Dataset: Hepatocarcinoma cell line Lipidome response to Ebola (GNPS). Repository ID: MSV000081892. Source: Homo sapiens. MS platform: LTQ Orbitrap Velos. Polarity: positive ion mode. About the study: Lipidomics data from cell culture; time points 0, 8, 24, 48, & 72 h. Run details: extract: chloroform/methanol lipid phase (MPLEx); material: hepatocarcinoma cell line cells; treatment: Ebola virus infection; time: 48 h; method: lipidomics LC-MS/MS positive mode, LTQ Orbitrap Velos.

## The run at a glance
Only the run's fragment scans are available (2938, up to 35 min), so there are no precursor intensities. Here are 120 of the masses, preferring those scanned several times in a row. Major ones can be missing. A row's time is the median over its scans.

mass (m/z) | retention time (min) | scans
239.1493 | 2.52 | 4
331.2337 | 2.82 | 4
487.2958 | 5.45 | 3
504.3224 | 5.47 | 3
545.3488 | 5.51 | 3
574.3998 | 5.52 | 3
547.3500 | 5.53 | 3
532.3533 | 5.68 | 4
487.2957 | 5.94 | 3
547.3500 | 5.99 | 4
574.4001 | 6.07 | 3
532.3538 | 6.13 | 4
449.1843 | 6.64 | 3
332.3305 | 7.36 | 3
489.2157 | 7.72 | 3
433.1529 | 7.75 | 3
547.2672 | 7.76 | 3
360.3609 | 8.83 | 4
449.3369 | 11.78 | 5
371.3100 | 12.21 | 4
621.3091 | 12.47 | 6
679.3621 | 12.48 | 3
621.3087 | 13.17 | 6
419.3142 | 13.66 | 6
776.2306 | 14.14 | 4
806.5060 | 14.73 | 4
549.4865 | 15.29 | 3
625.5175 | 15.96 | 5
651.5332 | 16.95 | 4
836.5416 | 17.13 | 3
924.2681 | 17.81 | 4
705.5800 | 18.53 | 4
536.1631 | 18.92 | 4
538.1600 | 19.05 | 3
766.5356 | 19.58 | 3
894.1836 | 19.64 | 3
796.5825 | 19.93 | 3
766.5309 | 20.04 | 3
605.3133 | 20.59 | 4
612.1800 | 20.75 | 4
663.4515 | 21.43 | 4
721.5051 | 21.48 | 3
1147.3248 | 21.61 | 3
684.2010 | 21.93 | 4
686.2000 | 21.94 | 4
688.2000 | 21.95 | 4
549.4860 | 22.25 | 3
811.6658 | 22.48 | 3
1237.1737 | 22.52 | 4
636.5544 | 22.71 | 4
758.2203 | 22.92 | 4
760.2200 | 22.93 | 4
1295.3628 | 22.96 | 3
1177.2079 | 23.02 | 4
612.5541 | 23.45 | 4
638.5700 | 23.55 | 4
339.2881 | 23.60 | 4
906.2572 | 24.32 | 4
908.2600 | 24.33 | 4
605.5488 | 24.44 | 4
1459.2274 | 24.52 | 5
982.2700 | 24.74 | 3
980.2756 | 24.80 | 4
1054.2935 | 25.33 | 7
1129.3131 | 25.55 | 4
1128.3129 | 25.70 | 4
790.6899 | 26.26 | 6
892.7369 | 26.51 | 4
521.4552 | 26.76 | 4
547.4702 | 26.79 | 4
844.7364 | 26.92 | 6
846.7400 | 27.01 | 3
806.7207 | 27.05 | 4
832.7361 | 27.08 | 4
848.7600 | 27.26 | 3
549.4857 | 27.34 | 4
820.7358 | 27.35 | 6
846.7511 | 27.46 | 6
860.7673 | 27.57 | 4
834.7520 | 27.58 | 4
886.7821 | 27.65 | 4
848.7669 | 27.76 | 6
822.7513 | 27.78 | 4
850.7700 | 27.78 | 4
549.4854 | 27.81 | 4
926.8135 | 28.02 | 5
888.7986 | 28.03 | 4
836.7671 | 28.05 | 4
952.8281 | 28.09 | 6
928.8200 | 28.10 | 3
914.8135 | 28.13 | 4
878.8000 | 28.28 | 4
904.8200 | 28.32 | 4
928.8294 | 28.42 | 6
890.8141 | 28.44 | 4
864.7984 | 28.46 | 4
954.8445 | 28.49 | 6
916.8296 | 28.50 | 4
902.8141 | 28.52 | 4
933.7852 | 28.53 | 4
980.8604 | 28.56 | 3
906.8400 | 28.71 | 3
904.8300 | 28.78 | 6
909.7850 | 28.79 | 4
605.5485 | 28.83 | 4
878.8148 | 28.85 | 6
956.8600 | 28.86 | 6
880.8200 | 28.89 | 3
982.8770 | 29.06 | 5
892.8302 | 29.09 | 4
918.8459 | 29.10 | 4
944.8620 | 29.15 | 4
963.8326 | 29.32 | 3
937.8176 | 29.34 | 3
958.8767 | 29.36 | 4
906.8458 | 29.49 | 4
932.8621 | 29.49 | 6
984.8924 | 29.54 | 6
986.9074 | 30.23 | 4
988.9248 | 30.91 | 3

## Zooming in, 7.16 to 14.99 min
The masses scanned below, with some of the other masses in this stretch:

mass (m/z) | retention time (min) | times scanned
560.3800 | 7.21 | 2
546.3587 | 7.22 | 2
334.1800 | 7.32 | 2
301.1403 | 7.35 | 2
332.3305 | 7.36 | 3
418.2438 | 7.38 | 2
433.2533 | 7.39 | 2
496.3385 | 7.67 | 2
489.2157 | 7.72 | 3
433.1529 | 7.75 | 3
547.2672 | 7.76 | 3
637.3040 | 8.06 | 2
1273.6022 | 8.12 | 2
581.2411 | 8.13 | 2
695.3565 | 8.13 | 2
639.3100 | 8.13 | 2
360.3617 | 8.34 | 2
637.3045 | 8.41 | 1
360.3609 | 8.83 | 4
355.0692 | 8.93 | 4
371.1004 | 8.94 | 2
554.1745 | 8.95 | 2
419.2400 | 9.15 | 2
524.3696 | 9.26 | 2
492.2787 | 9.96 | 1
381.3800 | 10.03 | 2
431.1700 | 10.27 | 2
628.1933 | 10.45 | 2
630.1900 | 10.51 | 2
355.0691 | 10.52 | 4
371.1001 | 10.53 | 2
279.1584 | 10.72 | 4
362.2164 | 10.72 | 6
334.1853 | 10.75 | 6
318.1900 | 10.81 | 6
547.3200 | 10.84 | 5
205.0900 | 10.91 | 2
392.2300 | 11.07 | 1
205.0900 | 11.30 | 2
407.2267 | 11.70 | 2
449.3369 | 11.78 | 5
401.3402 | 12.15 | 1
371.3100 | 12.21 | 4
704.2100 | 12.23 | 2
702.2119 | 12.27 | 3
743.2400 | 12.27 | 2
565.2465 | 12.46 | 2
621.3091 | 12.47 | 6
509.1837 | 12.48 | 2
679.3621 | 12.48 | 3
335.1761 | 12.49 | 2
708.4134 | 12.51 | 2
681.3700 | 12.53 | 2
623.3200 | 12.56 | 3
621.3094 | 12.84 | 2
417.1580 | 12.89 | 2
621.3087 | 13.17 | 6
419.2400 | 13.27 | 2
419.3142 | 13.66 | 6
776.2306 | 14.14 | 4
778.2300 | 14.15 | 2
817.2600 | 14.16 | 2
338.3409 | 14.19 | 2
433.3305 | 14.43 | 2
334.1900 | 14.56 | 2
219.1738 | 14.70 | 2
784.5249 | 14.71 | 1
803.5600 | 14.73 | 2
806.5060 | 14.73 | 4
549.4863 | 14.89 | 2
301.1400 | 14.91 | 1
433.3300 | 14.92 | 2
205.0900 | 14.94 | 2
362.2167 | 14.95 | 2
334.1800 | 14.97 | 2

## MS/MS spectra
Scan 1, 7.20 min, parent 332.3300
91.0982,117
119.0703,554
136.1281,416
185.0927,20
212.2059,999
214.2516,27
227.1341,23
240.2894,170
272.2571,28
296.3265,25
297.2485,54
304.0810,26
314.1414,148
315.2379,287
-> Composition C23H42N+; not identified further. A better scan would help confirm this.

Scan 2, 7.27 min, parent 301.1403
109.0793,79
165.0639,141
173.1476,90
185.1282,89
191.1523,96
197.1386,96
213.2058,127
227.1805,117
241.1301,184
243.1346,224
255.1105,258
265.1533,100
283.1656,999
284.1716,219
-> Composition C16H22NaO4+; not identified further. Another ion of the same compound would help confirm this. Some main peaks are unassigned, so the spectrum may be mixed.

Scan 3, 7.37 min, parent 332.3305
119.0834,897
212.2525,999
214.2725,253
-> Composition C23H42N+; not identified further. A better scan would help confirm this. Some main peaks are unassigned, so the spectrum may be mixed.

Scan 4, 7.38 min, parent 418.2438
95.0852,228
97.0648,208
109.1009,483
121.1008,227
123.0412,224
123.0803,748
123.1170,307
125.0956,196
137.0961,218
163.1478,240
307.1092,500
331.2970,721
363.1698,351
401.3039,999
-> Low-mass fragments fit 163.1478 C12H19+, 137.0961 C9H13O+, 123.1170 C9H15+, 123.0803 C8H11O+, 121.1008 C9H13+, 109.1009 C8H13+, 97.0648 C6H9O+, 95.0852 C7H11+. No formula scored well. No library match.

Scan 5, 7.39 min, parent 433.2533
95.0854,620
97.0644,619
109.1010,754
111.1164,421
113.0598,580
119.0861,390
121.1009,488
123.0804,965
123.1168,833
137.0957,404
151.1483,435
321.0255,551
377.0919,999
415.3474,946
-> Low-mass fragments fit 151.1483 C11H19+, 137.0957 C9H13O+, 123.1168 C9H15+, 123.0804 C8H11O+, 121.1009 C9H13+, 113.0598 C6H9O2+, 111.1164 C8H15+, 109.1010 C8H13+, 97.0644 C6H9O+, 95.0854 C7H11+. No formula scored well. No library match.

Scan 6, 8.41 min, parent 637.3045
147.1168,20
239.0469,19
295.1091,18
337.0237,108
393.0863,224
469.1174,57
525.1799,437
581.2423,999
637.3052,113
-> Mass differences fit C4H8 to 581.2423. Ranked ion formulas (unconfirmed): C29H49O15+, score 0.90. Top candidate: [M+H]+ of C29H48O15. Assuming C29H49O15+: assigned product ions: 581.2423 C25H41O15+, 525.1799 C21H33O15+, 469.1174 C17H25O15+, 393.0863 C11H21O15+. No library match.

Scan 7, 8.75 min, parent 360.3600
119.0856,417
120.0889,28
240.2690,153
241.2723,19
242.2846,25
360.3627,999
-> Tentatively (4-ethylphenyl)methyl-dimethyl-tetradecylazanium, CCCCCCCCCCCCCC[N+](C)(C)Cc1ccc(CC)cc1 or a related isomer (C25H46N, [M]+). Likely class: Benzene and substituted derivatives.
Peak assignments: 360.3627 = C25H46N+ precursor; 242.2846 = C16H36N+ loss of C9H10; 240.2690 = C16H34N+ loss of C9H12; 119.0856 = C9H11+

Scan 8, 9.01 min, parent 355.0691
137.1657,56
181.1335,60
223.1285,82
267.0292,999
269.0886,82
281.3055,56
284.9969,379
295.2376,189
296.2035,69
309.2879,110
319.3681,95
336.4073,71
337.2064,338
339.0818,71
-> Likely siloxane background ion. A better scan would help confirm this.

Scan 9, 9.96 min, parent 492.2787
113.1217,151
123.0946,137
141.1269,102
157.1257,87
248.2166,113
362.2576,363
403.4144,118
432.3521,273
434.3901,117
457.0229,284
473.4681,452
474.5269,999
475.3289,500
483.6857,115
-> No formula scored well. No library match.

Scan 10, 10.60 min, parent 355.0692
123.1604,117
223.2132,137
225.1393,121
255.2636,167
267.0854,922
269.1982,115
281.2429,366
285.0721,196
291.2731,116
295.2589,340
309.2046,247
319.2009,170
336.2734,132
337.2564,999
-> Likely siloxane background ion. A better scan would help confirm this.

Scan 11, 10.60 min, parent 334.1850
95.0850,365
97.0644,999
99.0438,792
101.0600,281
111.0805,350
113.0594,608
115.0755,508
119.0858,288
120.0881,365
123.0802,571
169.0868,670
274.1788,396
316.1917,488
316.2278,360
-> Ion formula probably C15H28NO7+. This spectrum alone may not be enough to confirm it.
Peak assignments: 123.0802 = C8H11O+; 119.0858 = C9H11+; 115.0755 = C6H11O2+; 113.0594 = C6H9O2+; 111.0805 = C7H11O+; 101.0600 = C5H9O2+; 99.0438 = C5H7O2+; 97.0644 = C6H9O+; 95.0850 = C7H11+

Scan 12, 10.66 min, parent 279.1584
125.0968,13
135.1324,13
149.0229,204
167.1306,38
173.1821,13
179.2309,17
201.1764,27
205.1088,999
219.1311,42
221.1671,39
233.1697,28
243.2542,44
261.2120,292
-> Composition C16H23O4+; not identified further. A better scan would help confirm this. Some main peaks are unassigned, so the spectrum may be mixed.

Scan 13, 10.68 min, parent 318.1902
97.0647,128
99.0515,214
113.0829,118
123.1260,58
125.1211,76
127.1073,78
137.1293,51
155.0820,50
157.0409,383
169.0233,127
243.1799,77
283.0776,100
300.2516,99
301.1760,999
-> Composition C15H28NO6+; not identified further. A better scan would help confirm this. Some main peaks are unassigned, so the spectrum may be mixed.

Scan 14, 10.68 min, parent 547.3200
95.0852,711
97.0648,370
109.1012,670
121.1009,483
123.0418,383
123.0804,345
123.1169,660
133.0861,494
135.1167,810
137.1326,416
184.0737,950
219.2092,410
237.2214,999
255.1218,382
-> Low-mass fragments fit 137.1326 C10H17+, 135.1167 C10H15+, 133.0861 C6H13O3+, 123.1169 C9H15+, 123.0804 C8H11O+, 121.1009 C9H13+, 109.1012 C8H13+, 97.0648 C6H9O+, 95.0852 C7H11+. Commonly read as 133.0861 (polyethylene glycol unit), though other structures fit. No formula scored well. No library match.

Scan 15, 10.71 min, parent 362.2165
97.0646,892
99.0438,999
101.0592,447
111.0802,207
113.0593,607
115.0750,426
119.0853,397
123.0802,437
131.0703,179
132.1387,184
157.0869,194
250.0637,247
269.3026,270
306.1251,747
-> Ion formula probably C17H32NO7+.
Peak assignments: 131.0703 = C6H11O3+; 123.0802 = C8H11O+; 119.0853 = C9H11+; 115.0750 = C6H11O2+; 113.0593 = C6H9O2+; 111.0802 = C7H11O+; 101.0592 = C5H9O2+; 99.0438 = C5H7O2+; 97.0646 = C6H9O+

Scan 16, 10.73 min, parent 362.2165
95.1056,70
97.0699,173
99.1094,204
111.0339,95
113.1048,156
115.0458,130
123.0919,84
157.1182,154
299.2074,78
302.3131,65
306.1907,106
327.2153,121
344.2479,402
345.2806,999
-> Composition C17H32NO7+; not identified further. A better scan would help confirm this. Some main peaks are unassigned, so the spectrum may be mixed.

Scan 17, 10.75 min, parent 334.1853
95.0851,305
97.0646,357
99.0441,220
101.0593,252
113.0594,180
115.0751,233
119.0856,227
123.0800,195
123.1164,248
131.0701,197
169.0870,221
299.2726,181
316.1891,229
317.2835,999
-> Ion formula probably C15H28NO7+. A better scan would help confirm this.
Peak assignments: 131.0701 = C6H11O3+; 123.1164 = C9H15+; 123.0800 = C8H11O+; 119.0856 = C9H11+; 115.0751 = C6H11O2+; 113.0594 = C6H9O2+; 101.0593 = C5H9O2+; 99.0441 = C5H7O2+; 97.0646 = C6H9O+; 95.0851 = C7H11+

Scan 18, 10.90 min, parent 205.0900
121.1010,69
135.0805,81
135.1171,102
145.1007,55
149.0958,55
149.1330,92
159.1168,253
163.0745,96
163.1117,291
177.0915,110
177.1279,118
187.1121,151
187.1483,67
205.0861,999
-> Low-mass fragments fit 159.1168 C12H15+, 145.1007 C11H13+. No formula scored well. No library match.

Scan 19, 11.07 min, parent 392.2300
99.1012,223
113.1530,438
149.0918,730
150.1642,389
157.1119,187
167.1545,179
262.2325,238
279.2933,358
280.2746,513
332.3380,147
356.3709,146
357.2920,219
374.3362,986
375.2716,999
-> Low-mass fragments fit 167.1545 C10H19N2+, 149.0918 C5H13N2O3+. No formula scored well. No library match.

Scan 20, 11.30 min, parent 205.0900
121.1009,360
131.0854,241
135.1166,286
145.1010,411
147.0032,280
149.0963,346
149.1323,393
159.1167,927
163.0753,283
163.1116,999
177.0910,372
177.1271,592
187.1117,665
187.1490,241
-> Low-mass fragments fit 159.1167 C12H15+, 145.1010 C11H13+, 131.0854 C10H11+. No formula scored well. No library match.

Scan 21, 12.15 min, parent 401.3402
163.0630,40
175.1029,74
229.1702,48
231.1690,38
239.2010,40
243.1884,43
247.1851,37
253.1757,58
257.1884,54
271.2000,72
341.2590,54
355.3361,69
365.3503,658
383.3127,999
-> Ion formula probably C27H45O2+. A better scan would help confirm this. Some main peaks are unassigned, so the spectrum may be mixed.

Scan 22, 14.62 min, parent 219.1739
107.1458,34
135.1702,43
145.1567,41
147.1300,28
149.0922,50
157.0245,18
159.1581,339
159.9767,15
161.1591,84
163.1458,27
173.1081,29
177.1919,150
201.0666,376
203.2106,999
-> Ion formula probably C15H23O+. A better scan would help confirm this. Some main peaks are unassigned, so the spectrum may be mixed.

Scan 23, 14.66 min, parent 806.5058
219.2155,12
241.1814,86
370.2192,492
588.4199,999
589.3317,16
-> Ion C48H69N3NaO6+, likely [M+Na]+ of C48H69N3O6; structure open. A better scan would help confirm this.
Peak assignments: 588.4199 = C42H54NO+; 370.2192 = C17H33NNaO6+

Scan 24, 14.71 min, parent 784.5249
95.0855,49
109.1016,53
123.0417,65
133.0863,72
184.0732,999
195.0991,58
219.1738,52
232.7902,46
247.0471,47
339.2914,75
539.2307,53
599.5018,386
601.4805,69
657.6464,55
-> Appears at about the same time as scan 23, and the two masses fit one molecule, C48H69N3O6, as [M+Na]+ there and [M+H]+ here. Without that clue: Low-mass fragments fit 133.0863 C6H13O3+, 109.1016 C8H13+. No formula scored well. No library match.

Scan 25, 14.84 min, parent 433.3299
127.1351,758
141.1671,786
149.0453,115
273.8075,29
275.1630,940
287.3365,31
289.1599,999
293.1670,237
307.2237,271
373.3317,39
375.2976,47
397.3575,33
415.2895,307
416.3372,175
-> Ion formula probably C27H45O4+. Some main peaks are unassigned, so the spectrum may be mixed.

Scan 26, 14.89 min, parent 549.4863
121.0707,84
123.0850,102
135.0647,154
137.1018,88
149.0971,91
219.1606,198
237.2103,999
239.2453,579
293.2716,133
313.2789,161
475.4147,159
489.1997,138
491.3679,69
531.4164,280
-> Composition C35H65O4+; not identified further. A better scan would help confirm this.

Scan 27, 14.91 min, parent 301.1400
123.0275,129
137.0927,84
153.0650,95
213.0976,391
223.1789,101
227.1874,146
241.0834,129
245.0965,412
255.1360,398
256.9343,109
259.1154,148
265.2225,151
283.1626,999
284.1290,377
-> Mass differences fit CH2O2 to 255.1360. No formula scored well. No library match.

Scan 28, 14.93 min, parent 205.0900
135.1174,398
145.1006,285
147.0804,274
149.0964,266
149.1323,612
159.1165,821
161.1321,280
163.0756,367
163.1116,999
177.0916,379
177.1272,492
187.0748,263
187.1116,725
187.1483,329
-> Low-mass fragments fit 159.1165 C12H15+, 145.1006 C11H13+. No formula scored well. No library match.

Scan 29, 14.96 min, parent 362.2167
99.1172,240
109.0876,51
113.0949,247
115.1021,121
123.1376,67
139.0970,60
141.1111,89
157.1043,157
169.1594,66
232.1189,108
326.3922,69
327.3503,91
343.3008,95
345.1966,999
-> Composition C17H32NO7+; not identified further. A better scan would help confirm this. Some main peaks are unassigned, so the spectrum may be mixed.

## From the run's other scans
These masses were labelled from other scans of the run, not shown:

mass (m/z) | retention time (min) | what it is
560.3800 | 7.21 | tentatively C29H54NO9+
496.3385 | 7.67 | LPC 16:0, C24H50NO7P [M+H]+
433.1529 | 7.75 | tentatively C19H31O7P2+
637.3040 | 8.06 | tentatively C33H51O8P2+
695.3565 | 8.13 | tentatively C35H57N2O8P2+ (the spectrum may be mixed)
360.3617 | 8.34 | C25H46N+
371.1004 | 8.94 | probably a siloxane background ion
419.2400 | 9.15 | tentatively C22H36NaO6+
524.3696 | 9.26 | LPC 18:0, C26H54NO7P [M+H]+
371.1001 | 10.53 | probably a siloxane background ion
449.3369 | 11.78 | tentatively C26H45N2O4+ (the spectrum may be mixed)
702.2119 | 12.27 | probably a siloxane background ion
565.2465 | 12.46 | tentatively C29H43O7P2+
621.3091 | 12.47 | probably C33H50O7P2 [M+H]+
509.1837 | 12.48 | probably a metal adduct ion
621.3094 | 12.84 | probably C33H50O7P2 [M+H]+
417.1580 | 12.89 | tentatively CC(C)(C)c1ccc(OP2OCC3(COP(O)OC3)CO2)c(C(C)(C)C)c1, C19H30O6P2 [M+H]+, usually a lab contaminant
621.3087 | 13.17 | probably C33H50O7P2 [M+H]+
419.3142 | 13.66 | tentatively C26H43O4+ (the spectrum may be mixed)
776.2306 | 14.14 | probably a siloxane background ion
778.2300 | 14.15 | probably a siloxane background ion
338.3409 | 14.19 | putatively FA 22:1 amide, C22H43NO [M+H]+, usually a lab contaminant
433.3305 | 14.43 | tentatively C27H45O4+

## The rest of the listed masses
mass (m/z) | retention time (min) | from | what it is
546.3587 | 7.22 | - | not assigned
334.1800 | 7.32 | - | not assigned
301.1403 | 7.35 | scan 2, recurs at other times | probably C16H22NaO4+ (the spectrum may be mixed) (perhaps background, or a peak's tail)
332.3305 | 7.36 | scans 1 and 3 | probably C23H42N+
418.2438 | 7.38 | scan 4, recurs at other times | not assigned (perhaps background, or a peak's tail)
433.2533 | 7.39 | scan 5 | not assigned
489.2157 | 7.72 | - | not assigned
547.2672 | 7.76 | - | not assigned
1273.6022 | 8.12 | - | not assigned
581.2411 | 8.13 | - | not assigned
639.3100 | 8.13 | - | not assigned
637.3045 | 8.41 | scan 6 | not assigned
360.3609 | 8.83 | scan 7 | tentatively (4-ethylphenyl)methyl-dimethyl-tetradecylazanium or an isomer, C25H46N [M]+, usually a lab contaminant
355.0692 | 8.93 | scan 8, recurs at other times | probably a siloxane background ion (perhaps background, or a peak's tail)
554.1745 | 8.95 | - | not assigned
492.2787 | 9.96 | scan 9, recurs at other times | not assigned (perhaps background, or a peak's tail)
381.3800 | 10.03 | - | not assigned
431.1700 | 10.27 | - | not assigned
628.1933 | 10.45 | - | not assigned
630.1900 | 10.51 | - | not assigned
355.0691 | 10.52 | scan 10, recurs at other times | probably a siloxane background ion (perhaps background, or a peak's tail)
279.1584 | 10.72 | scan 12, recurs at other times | probably C16H23O4+ (the spectrum may be mixed) (perhaps background, or a peak's tail)
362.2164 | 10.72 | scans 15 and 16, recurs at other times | tentatively C17H32NO7+ (perhaps background, or a peak's tail)
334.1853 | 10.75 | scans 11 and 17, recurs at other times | tentatively C15H28NO7+ (perhaps background, or a peak's tail)
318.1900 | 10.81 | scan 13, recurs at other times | probably C15H28NO6+ (the spectrum may be mixed) (perhaps background, or a peak's tail)
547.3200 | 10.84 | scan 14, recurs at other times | not assigned (perhaps background, or a peak's tail)
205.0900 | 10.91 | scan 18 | not assigned
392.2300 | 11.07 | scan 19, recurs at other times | not assigned (perhaps background, or a peak's tail)
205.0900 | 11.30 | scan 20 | not assigned
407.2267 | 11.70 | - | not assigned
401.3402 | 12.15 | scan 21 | tentatively C27H45O2+ (the spectrum may be mixed)
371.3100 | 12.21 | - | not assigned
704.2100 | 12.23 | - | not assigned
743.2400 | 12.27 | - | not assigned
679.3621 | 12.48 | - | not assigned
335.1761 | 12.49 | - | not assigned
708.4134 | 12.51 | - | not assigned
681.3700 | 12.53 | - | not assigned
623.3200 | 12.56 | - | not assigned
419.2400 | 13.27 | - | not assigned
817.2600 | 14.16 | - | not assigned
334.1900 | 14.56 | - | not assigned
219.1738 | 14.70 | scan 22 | tentatively C15H23O+ (the spectrum may be mixed)
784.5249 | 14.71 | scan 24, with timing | probably [M+H]+ of the molecule that gives 806.5060 (C48H69N3O6)
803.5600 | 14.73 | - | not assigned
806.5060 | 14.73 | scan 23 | probably C48H69N3O6 [M+Na]+
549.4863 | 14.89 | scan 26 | probably C35H65O4+
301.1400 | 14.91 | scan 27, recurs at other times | not assigned (perhaps background, or a peak's tail)
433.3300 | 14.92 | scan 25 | tentatively C27H45O4+ (the spectrum may be mixed)
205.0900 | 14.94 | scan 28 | not assigned
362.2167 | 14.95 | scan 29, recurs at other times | probably C17H32NO7+ (the spectrum may be mixed) (perhaps background, or a peak's tail)
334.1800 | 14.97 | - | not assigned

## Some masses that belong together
- At 14.73 min, 2 masses probably come from one molecule, C48H69N3O6: 806.5060 [M+Na]+ and 784.5249 [M+H]+.